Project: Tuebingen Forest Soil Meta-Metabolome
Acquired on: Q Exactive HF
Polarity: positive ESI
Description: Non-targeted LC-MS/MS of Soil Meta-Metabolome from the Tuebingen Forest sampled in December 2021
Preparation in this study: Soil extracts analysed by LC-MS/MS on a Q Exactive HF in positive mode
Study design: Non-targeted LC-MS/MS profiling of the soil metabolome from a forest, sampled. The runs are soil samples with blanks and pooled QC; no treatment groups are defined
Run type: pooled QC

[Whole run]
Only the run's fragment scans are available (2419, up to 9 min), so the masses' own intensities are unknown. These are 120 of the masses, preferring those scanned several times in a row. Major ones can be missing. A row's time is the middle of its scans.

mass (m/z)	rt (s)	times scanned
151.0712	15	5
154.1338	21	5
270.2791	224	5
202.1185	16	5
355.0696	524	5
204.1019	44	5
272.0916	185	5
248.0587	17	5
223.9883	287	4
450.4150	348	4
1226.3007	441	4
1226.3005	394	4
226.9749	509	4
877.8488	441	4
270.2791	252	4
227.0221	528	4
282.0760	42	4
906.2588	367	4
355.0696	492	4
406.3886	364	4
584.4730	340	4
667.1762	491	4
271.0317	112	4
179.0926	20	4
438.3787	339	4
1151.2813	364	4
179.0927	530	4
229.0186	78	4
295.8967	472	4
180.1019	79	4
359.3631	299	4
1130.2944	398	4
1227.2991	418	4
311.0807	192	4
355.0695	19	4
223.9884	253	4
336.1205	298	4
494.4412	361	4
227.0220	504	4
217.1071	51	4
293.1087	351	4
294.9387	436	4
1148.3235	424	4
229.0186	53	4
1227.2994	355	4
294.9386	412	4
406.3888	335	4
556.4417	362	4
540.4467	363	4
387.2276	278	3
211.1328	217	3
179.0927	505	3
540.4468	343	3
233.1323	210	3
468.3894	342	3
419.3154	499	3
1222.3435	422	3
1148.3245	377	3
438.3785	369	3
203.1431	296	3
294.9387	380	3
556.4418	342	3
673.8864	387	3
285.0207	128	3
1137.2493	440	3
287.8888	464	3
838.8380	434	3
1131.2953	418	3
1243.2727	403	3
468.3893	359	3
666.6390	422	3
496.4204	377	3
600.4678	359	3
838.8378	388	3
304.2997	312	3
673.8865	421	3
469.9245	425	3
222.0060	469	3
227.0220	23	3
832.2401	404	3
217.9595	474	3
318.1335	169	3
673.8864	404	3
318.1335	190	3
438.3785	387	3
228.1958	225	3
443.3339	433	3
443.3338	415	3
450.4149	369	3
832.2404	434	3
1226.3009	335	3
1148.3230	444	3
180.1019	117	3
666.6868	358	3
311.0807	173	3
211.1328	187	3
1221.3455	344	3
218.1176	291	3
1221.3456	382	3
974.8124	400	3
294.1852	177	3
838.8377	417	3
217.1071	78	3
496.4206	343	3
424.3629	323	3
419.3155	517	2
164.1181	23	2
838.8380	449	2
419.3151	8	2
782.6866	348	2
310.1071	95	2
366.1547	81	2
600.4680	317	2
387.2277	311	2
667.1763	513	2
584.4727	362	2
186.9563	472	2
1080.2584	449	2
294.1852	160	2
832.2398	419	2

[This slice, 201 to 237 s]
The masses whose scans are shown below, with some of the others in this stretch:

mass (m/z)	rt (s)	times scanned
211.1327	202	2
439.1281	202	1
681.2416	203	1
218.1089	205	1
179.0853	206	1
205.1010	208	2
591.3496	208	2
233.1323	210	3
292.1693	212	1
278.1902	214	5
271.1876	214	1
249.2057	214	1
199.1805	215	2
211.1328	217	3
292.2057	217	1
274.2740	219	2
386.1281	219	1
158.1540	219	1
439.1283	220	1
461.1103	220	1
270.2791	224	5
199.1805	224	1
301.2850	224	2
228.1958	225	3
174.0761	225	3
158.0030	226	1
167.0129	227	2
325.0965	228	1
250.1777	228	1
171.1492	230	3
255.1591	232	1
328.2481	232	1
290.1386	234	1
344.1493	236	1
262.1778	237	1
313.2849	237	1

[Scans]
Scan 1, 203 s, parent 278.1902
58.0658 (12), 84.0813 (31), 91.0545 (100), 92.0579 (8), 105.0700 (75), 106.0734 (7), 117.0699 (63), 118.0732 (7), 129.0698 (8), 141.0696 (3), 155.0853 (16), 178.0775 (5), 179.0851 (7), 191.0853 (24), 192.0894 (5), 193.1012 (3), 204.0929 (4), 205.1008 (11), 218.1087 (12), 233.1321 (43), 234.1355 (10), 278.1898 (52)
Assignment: Composition C20H24N+; not identified further. Estimated probability 1.00. Likely class: Dibenzocycloheptenes.
Assigned peaks:
- 278.1898 precursor
- 218.1087 C17H14+•
- 205.1008 C16H13+ (C4H11N lost)
- 191.0853 C15H11+ (C5H13N lost)
- 179.0851 C14H11+ (C6H13N lost)
- 155.0853 C12H11+ (C8H13N lost)
- 129.0698 C10H9+ (C10H15N lost)
- 117.0699 C9H9+ (C11H15N lost)
- 105.0700 C8H9+ (C12H15N lost)
- 91.0545 C7H7+ (C13H17N lost)
- 84.0813 C5H10N+ (C15H14 lost)
- 58.0658 C3H8N+

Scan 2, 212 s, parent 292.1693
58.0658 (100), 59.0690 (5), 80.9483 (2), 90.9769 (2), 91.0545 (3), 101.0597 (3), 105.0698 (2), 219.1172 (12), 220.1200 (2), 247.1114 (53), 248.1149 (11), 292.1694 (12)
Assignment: [M+H]+ of C20H21NO; best candidate, uncertain: Cotriptyline, CN(C)CC(=O)C=C1c2ccccc2CCc2ccccc21. Estimated probability 0.51.
Chance of each structure for C20H21NO [M+H]+:
- 0.51 Cotriptyline, CN(C)CC(=O)C=C1c2ccccc2CCc2ccccc21
- 0.24 2-(2,5-diphenylfuran-3-yl)-N,N-dimethylethanamine, CN(C)CCc1cc(-c2ccccc2)oc1-c1ccccc1
- 0.25 something else
Assigned peaks:
- 292.1694 precursor
- 247.1114 C18H15O+ (C2H7N lost)
- 219.1172 C17H15+ (C3H7NO lost)
- 58.0658 C3H8N+

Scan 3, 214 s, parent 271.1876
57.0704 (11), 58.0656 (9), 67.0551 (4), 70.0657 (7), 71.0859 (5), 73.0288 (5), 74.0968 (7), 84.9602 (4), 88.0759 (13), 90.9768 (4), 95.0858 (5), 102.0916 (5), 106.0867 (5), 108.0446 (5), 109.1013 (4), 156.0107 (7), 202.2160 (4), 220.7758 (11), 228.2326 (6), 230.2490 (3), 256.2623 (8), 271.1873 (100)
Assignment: Fragments with one fitting formula: 106.0867 C4H12NO2+, 74.0968 C4H12N+, 71.0859 C5H11+, 70.0657 C4H8N+, 58.0656 C3H8N+, 57.0704 C4H9+. Often a marker: 70.0657 (proline immonium); isomers are possible. No confident formula. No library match.

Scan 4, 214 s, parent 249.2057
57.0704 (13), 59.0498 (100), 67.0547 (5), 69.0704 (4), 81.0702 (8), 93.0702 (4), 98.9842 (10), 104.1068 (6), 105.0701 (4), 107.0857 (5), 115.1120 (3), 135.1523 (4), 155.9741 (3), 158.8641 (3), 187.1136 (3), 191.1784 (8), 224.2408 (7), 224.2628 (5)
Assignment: Likely formula C13H28O4 ([M+H]+, ion C13H29O4+). Estimated probability 0.95.
Chance of each structure for C13H28O4 [M+H]+:
- 0.06 2-[2-(2-butoxypropoxy)propoxy]propan-1-ol, CCCCOC(C)COC(C)COC(C)CO
- 0.06 3-[3-(3-butoxypropoxy)propoxy]propan-1-ol, CCCCOCCCOCCCOCCCO
- 0.88 something else
Assigned peaks:
- 107.0857 C8H11+
- 81.0702 C6H9+
- 67.0547 C5H7+
- 59.0498 C3H7O+ (C10H22O3 lost)
- 57.0704 C4H9+ (C9H20O4 lost)

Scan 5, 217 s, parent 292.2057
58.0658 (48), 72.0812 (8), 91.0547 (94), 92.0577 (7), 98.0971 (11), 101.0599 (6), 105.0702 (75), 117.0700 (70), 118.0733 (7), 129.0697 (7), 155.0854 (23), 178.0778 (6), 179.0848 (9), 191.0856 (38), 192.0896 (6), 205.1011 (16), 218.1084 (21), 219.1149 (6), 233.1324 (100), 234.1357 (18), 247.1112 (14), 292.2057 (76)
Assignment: Likely formula C21H25N ([M+H]+, ion C21H26N+). Estimated probability 0.96. Likely class: Dibenzocycloheptenes.
Chance of each structure:
- 0.44 CCN(C)CCC=C1c2ccccc2CCc2ccccc21 as [M+H]+
- 0.17 CC(C)NCCC=C1c2ccccc2CCc2ccccc21 as [M+H]+
- 0.06 C[N+](C)(C)CCC=C1c2ccccc2CCc2ccccc21 as [M]+
- 0.33 something else
Assigned peaks:
- 292.2057 precursor
- 233.1324 C18H17+ (C3H9N lost)
- 205.1011 C16H13+ (C5H13N lost)
- 191.0856 C15H11+ (C6H15N lost)
- 155.0854 C12H11+ (C9H15N lost)
- 129.0697 C10H9+ (C11H17N lost)
- 117.0700 C9H9+ (C12H17N lost)
- 105.0702 C8H9+ (C13H17N lost)
- 98.0971 C6H12N+ (C15H14 lost)
- 91.0547 C7H7+
- 72.0812 C4H10N+
- 58.0658 C3H8N+

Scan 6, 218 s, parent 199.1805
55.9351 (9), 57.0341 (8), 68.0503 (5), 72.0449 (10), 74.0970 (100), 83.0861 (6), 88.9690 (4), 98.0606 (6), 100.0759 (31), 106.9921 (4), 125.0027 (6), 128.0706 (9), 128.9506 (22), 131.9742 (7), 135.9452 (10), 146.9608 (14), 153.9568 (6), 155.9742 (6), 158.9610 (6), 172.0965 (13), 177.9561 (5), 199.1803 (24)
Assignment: Likely formula C11H22N2O ([M+H]+, ion C11H23N2O+). Estimated probability 0.94.
Chance of each structure for C11H22N2O [M+H]+:
- 0.45 3-cyclohexyl-1,1-diethylurea, CCN(CC)C(=O)NC1CCCCC1
- 0.55 something else
Assigned peaks:
- 199.1803 precursor
- 100.0759 C5H10NO+ (C6H13N lost)
- 98.0606 C5H8NO+ (C6H15N lost)
- 83.0861 C6H11+ (C5H12N2O lost)
- 74.0970 C4H12N+ (C7H11NO lost)
- 72.0449 C3H6NO+ (C8H17N lost)
- 68.0503 C4H6N+ (C7H17NO lost)
- 57.0341 C3H5O+ (C8H18N2 lost)

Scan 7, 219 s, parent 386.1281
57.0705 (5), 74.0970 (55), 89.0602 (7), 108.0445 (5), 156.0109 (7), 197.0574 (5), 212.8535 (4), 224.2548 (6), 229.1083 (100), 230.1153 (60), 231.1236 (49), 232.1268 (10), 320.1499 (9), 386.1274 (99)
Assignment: Likely formula C18H19N5O3S ([M+H]+, ion C18H20N5O3S+). Estimated probability 0.95.
Chance of each structure for C18H19N5O3S [M+H]+:
- 0.11 Nc1ccc(S(=O)(=O)Nc2nc3ccccc3nc2N2CCOCC2)cc1
- 0.89 something else
Assigned peaks:
- 386.1274 precursor
- 229.1083 C12H13N4O+ (C6H7NO2S lost)
- 156.0109 C6H6NO2S+
- 108.0445 C6H6NO+
- 74.0970 C4H12N+
- 57.0705 C4H9+

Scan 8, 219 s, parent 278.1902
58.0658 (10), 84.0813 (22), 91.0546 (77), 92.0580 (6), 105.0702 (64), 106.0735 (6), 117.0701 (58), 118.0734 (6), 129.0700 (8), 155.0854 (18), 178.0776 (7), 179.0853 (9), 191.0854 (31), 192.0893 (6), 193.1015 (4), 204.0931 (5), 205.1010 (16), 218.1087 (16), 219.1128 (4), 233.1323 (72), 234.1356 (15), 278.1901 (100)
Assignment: Composition C20H24N+; not identified further. Estimated probability 1.00. Likely class: Dibenzocycloheptenes.
Assigned peaks:
- 278.1901 precursor
- 233.1323 C18H17+ (C2H7N lost)
- 218.1087 C17H14+•
- 205.1010 C16H13+ (C4H11N lost)
- 193.1015 C15H13+ (C5H11N lost)
- 191.0854 C15H11+ (C5H13N lost)
- 179.0853 C14H11+ (C6H13N lost)
- 155.0854 C12H11+ (C8H13N lost)
- 129.0700 C10H9+ (C10H15N lost)
- 117.0701 C9H9+ (C11H15N lost)
- 105.0702 C8H9+ (C12H15N lost)
- 91.0546 C7H7+ (C13H17N lost)
- 84.0813 C5H10N+ (C15H14 lost)
- 58.0658 C3H8N+

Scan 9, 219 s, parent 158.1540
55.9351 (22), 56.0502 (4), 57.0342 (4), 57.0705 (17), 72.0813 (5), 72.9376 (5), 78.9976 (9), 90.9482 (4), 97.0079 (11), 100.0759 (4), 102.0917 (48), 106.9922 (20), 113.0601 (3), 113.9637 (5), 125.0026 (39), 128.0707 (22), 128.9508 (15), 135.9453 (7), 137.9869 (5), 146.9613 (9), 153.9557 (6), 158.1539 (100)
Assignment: Likely formula C9H19NO ([M+H]+, ion C9H20NO+).

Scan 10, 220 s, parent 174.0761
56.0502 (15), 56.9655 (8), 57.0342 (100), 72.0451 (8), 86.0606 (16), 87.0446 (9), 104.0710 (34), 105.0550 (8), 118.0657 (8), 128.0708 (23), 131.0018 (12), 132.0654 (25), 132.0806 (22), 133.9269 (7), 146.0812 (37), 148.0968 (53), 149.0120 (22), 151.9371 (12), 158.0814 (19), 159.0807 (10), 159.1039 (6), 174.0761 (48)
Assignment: Composition C7H12NO4+; not identified further. Estimated probability 0.98.
Assigned peaks:
- 174.0761 precursor
- 146.0812 C6H12NO3+ (CO lost)
- 132.0654 C5H10NO3+ (C2H2O lost)
- 128.0708 C6H10NO2+ (CH2O2 lost)
- 105.0550 C4H9O3+ (C3H3NO lost)
- 104.0710 C4H10NO2+ (C3H2O2 lost)
- 87.0446 C4H7O2+ (C3H5NO2 lost)
- 86.0606 C4H8NO+ (C3H4O3 lost)
- 72.0451 C3H6NO+ (C4H6O3 lost)
- 57.0342 C3H5O+ (C4H7NO3 lost)
- 56.0502 C3H6N+ (C4H6O4 lost)

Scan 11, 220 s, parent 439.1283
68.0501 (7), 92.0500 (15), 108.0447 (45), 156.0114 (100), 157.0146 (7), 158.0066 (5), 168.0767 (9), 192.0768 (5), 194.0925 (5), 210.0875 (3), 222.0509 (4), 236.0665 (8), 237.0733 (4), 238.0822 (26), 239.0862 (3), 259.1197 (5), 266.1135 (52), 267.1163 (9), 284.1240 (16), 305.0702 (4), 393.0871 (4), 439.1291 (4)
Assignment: Likely formula C18H22N4O7S ([M+H]+, ion C18H23N4O7S+). Estimated probability 0.94.
Assigned peaks:
- 439.1291 precursor
- 284.1240 C12H18N3O5+ (C6H5NO2S lost)
- 266.1135 C12H16N3O4+ (C6H7NO3S lost)
- 259.1197 C13H15N4O2+ (C5H8O5S lost)
- 238.0822 C10H12N3O4+
- 236.0665 C10H10N3O4+
- 222.0509 C9H8N3O4+
- 194.0925 C9H12N3O2+
- 192.0768 C9H10N3O2+
- 168.0767 C7H10N3O2+
- 156.0114 C6H6NO2S+
- 108.0447 C6H6NO+
- 92.0500 C6H6N+
- 68.0501 C4H6N+

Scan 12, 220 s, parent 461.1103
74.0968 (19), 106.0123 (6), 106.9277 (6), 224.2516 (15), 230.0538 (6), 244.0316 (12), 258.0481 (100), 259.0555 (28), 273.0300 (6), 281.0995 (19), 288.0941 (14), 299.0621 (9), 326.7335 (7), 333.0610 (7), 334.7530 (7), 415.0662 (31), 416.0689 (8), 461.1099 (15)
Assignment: Elutes with scan 11, and the two masses fit one molecule, C18H22N4O7S, as [M+H]+ there and [M+Na]+ here. So this ion is probably C18H22N4NaO7S+.
Assigned peaks:
- 461.1099 precursor
- 281.0995 C12H18NaO6+ (C6H4N4OS lost)
- 259.0555 C16H12NaS+
- 230.0538 C9H9N3NaO3+
- 74.0968 C4H12N+

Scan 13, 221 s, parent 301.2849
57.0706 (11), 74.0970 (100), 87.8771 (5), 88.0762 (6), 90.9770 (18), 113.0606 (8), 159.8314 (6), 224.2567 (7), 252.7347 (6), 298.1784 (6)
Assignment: Fragments with one fitting formula: 88.0762 C4H10NO+, 74.0970 C4H12N+. Tentative formulas, best first: C17H37N2O2+ 0.32. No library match.

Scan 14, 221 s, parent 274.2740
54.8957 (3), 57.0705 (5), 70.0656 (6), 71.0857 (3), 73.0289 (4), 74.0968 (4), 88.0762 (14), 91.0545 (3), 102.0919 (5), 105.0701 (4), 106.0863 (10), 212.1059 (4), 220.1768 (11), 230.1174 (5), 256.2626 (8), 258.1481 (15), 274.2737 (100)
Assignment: Composition C16H36NO2+; not identified further. Estimated probability 0.98.
Assigned peaks:
- 274.2737 precursor
- 106.0863 C4H12NO2+ (C12H24 lost)
- 102.0919 C5H12NO+ (C11H24O lost)
- 88.0762 C4H10NO+ (C12H26O lost)
- 74.0968 C4H12N+
- 73.0289 C3H5O2+
- 71.0857 C5H11+
- 70.0656 C4H8N+
- 57.0705 C4H9+

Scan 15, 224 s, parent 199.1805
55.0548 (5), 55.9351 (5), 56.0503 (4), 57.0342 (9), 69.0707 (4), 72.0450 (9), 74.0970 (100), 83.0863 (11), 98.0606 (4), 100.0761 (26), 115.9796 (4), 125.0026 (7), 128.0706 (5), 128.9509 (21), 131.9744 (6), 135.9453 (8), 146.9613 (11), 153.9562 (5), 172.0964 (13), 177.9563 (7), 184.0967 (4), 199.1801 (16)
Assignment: Likely formula C11H22N2O ([M+H]+, ion C11H23N2O+). Estimated probability 0.94.
Chance of each structure for C11H22N2O [M+H]+:
- 0.45 3-cyclohexyl-1,1-diethylurea, CCN(CC)C(=O)NC1CCCCC1
- 0.55 something else
Assigned peaks:
- 199.1801 precursor
- 100.0761 C5H10NO+ (C6H13N lost)
- 98.0606 C5H8NO+ (C6H15N lost)
- 83.0863 C6H11+ (C5H12N2O lost)
- 74.0970 C4H12N+ (C7H11NO lost)
- 72.0450 C3H6NO+ (C8H17N lost)
- 57.0342 C3H5O+ (C8H18N2 lost)
- 55.0548 C4H7+ (C7H16N2O lost)

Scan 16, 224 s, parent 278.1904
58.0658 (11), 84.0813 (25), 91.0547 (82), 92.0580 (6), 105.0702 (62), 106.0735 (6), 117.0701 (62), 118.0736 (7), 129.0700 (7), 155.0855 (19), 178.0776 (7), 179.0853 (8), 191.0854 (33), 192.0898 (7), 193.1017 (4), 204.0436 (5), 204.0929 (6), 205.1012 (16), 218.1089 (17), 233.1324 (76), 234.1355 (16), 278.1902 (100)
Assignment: Composition C20H24N+; not identified further. Estimated probability 1.00.
Assigned peaks:
- 278.1902 precursor
- 233.1324 C18H17+ (C2H7N lost)
- 218.1089 C17H14+•
- 205.1012 C16H13+ (C4H11N lost)
- 193.1017 C15H13+ (C5H11N lost)
- 191.0854 C15H11+ (C5H13N lost)
- 179.0853 C14H11+ (C6H13N lost)
- 155.0855 C12H11+ (C8H13N lost)
- 129.0700 C10H9+ (C10H15N lost)
- 117.0701 C9H9+ (C11H15N lost)
- 105.0702 C8H9+ (C12H15N lost)
- 91.0547 C7H7+ (C13H17N lost)
- 84.0813 C5H10N+ (C15H14 lost)
- 58.0658 C3H8N+

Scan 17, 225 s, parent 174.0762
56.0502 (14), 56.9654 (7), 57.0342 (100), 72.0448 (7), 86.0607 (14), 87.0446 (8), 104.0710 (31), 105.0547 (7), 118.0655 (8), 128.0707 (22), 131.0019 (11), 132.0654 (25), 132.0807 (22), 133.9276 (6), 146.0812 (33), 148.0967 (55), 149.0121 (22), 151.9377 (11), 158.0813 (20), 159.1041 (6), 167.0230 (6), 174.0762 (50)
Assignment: Composition C7H12NO4+; not identified further. Estimated probability 0.98.
Assigned peaks:
- 174.0762 precursor
- 146.0812 C6H12NO3+ (CO lost)
- 132.0654 C5H10NO3+ (C2H2O lost)
- 128.0707 C6H10NO2+ (CH2O2 lost)
- 105.0547 C4H9O3+ (C3H3NO lost)
- 104.0710 C4H10NO2+ (C3H2O2 lost)
- 87.0446 C4H7O2+ (C3H5NO2 lost)
- 86.0607 C4H8NO+ (C3H4O3 lost)
- 72.0448 C3H6NO+ (C4H6O3 lost)
- 57.0342 C3H5O+ (C4H7NO3 lost)
- 56.0502 C3H6N+ (C4H6O4 lost)

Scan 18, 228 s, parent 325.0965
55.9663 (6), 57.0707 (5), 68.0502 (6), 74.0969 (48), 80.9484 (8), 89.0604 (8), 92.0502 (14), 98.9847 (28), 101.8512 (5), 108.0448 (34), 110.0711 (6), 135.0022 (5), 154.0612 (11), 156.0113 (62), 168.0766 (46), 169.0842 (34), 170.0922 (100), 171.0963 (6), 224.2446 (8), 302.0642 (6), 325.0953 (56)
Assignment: Fragments with one fitting formula: 154.0612 C6H8N3O2+, 110.0711 C5H8N3+, 108.0448 C6H6NO+, 89.0604 C4H9O2+, 74.0969 C4H12N+. No confident formula. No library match.

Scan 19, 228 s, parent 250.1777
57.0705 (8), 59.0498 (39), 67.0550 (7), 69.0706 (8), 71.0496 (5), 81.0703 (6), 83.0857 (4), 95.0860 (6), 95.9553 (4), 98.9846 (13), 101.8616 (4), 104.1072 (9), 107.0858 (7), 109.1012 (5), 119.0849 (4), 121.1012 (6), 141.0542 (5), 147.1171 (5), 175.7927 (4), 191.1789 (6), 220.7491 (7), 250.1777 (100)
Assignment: Composition C13H25NNaO2+; not identified further. Another ion of the same compound would help confirm this. Estimated probability 0.97.
Assigned peaks:
- 250.1777 precursor
- 147.1171 C11H15+
- 121.1012 C9H13+
- 119.0849 C9H11+
- 109.1012 C8H13+ (C5H12NNaO2 lost)
- 107.0858 C8H11+
- 104.1072 C5H14NO+ (C8H11NaO lost)
- 95.0860 C7H11+ (C6H14NNaO2 lost)
- 83.0857 C6H11+ (C7H14NNaO2 lost)
- 81.0703 C6H9+ (C7H16NNaO2 lost)
- 71.0496 C4H7O+ (C9H18NNaO lost)
- 69.0706 C5H9+ (C8H16NNaO2 lost)
- 67.0550 C5H7+ (C8H18NNaO2 lost)
- 59.0498 C3H7O+ (C10H18NNaO lost)
- 57.0705 C4H9+ (C9H16NNaO2 lost)

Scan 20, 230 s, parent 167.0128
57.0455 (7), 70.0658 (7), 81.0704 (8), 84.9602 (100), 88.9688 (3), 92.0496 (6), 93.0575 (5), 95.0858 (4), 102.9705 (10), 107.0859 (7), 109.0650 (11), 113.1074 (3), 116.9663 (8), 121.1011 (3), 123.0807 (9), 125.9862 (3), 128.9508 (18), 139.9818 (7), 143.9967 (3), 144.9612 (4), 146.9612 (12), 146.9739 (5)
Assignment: Fragments with one fitting formula: 92.0496 C6H6N+. No confident formula. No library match.

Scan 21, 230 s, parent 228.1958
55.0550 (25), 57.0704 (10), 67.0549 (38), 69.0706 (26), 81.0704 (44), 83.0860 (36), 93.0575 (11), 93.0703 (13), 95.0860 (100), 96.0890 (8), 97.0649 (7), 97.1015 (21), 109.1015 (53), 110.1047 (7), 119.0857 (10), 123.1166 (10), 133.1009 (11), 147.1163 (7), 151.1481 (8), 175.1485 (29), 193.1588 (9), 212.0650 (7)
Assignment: Composition C13H26NO2+; not identified further. Estimated probability 0.99.
Assigned peaks:
- 193.1588 C13H21O+ (H2O + NH3 lost)
- 175.1485 C13H19+ (2 H2O + NH3 lost)
- 151.1481 C11H19+ (C2H7NO2 lost)
- 147.1163 C11H15+
- 133.1009 C10H13+
- 123.1166 C9H15+ (C4H11NO2 lost)
- 119.0857 C9H11+
- 109.1015 C8H13+ (C5H13NO2 lost)
- 97.1015 C7H13+ (C6H13NO2 lost)
- 97.0649 C6H9O+ (C7H17NO lost)
- 95.0860 C7H11+ (C6H15NO2 lost)
- 93.0703 C7H9+
- 83.0860 C6H11+ (C7H15NO2 lost)
- 81.0704 C6H9+ (C7H17NO2 lost)
- 69.0706 C5H9+ (C8H17NO2 lost)
- 67.0549 C5H7+ (C8H19NO2 lost)
- 57.0704 C4H9+ (C9H17NO2 lost)
- 55.0550 C4H7+ (C9H19NO2 lost)

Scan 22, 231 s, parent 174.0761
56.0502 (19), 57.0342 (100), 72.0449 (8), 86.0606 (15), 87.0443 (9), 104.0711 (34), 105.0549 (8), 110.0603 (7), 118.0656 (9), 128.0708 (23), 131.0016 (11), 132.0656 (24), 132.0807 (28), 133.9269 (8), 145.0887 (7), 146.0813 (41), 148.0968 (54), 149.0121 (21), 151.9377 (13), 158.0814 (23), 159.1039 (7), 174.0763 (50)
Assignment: Composition C7H12NO4+; not identified further. Estimated probability 0.98.
Assigned peaks:
- 174.0763 precursor
- 146.0813 C6H12NO3+ (CO lost)
- 132.0656 C5H10NO3+ (C2H2O lost)
- 128.0708 C6H10NO2+ (CH2O2 lost)
- 110.0603 C6H8NO+ (CH2O2 + H2O lost)
- 105.0549 C4H9O3+ (C3H3NO lost)
- 104.0711 C4H10NO2+ (C3H2O2 lost)
- 87.0443 C4H7O2+ (C3H5NO2 lost)
- 86.0606 C4H8NO+ (C3H4O3 lost)
- 72.0449 C3H6NO+ (C4H6O3 lost)
- 57.0342 C3H5O+ (C4H7NO3 lost)
- 56.0502 C3H6N+ (C4H6O4 lost)

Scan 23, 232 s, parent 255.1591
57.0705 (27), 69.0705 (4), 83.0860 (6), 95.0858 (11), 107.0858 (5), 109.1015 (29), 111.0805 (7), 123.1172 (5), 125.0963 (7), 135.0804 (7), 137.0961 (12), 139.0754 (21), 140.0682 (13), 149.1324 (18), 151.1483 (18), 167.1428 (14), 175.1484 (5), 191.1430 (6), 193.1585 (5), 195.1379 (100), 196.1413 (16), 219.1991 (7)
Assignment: Likely formula C14H22O4 ([M+H]+, ion C14H23O4+). Estimated probability 0.89.
Assigned peaks:
- 195.1379 C12H19O2+ (C2H4O2 lost)
- 193.1585 C13H21O+ (CH2O3 lost)
- 191.1430 C13H19O+ (CH2O2 + H2O lost)
- 175.1484 C13H19+ (CH4O4 lost)
- 167.1428 C11H19O+ (C3H4O3 lost)
- 151.1483 C11H19+ (C3H4O4 lost)
- 149.1324 C11H17+ (C3H6O4 lost)
- 139.0754 C8H11O2+ (C6H12O2 lost)
- 137.0961 C9H13O+ (C5H10O3 lost)
- 135.0804 C9H11O+ (C5H12O3 lost)
- 125.0963 C8H13O+ (C6H10O3 lost)
- 123.1172 C9H15+ (C5H8O4 lost)
- 111.0805 C7H11O+ (C7H12O3 lost)
- 109.1015 C8H13+ (C6H10O4 lost)
- 107.0858 C8H11+ (C6H12O4 lost)
- 95.0858 C7H11+ (C7H12O4 lost)
- 83.0860 C6H11+ (C8H12O4 lost)
- 57.0705 C4H9+ (C10H14O4 lost)

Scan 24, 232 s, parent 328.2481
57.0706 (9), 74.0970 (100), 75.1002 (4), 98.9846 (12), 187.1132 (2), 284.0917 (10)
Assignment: Likely formula C18H33NO4 ([M+H]+, ion C18H34NO4+). Estimated probability 0.71.
Assigned peaks:
- 74.0970 C4H12N+
- 57.0706 C4H9+

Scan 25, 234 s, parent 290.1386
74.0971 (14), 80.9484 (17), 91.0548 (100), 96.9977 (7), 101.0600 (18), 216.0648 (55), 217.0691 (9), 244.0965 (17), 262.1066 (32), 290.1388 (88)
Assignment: Best ion formula, uncertain: C16H20NO4+. Estimated probability 0.73.
Assigned peaks:
- 290.1388 precursor
- 244.0965 C14H14NO3+ (C2H6O lost)
- 101.0600 C5H9O2+ (C11H11NO2 lost)
- 91.0548 C7H7+ (C9H13NO4 lost)
- 74.0971 C4H12N+

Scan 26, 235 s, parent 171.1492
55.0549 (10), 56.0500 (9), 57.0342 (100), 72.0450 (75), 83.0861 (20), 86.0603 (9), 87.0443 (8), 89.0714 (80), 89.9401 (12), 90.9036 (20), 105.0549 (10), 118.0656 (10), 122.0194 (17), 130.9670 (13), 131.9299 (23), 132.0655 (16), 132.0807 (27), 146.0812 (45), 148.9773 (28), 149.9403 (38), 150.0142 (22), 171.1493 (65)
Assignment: Likely formula C9H18N2O ([M+H]+, ion C9H19N2O+). Estimated probability 0.81.
Assigned peaks:
- 171.1493 precursor
- 89.0714 C3H9N2O+ (C6H10 lost)
- 86.0603 C4H8NO+ (C5H11N lost)
- 83.0861 C6H11+ (C3H8N2O lost)
- 72.0450 C3H6NO+ (C6H13N lost)
- 57.0342 C3H5O+ (C6H14N2 lost)
- 56.0500 C3H6N+ (C6H13NO lost)
- 55.0549 C4H7+ (C5H12N2O lost)

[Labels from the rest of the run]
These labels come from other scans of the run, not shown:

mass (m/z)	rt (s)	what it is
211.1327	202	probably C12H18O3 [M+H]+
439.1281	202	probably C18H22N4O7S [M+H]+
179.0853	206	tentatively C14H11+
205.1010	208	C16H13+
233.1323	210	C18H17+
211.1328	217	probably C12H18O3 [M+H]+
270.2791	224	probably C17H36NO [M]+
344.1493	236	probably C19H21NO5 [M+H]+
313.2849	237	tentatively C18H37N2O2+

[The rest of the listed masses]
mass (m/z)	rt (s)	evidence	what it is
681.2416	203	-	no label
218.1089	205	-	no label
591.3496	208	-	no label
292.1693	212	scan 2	tentatively Cotriptyline, C20H21NO [M+H]+
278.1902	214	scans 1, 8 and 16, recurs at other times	C20H24N+ (perhaps background, or a peak's tail)
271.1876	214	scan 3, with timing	probably [M+Na]+ of the molecule that gives 249.2057 (C13H28O4)
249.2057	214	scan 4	probably C13H28O4 [M+H]+
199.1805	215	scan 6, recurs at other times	probably C11H22N2O [M+H]+ (perhaps background, or a peak's tail)
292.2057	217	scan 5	probably C21H25N [M+H]+
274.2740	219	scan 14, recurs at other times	C16H36NO2+ (perhaps background, or a peak's tail)
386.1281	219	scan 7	probably C18H19N5O3S [M+H]+
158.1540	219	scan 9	probably C9H19NO [M+H]+
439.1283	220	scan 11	probably C18H22N4O7S [M+H]+
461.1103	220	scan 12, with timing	probably [M+Na]+ of the molecule that gives 439.1283 (C18H22N4O7S)
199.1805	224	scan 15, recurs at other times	probably C11H22N2O [M+H]+ (perhaps background, or a peak's tail)
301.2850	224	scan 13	no label
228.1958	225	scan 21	C13H26NO2+
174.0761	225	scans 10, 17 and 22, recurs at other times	C7H12NO4+ (perhaps background, or a peak's tail)
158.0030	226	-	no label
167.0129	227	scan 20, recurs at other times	no label (perhaps background, or a peak's tail)
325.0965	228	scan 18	no label
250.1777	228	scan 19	probably C13H25NNaO2+
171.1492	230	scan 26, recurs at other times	probably C9H18N2O [M+H]+ (perhaps background, or a peak's tail)
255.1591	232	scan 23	probably C14H22O4 [M+H]+
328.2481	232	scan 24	probably C18H33NO4 [M+H]+
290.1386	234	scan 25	tentatively C16H20NO4+
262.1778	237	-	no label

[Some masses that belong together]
- At 214 s, 2 masses probably come from one molecule, C13H28O4: 249.2057 [M+H]+ and 271.1876 [M+Na]+.
- At 220 s, 2 masses probably come from one molecule, C18H22N4O7S: 439.1283 [M+H]+ and 461.1103 [M+Na]+.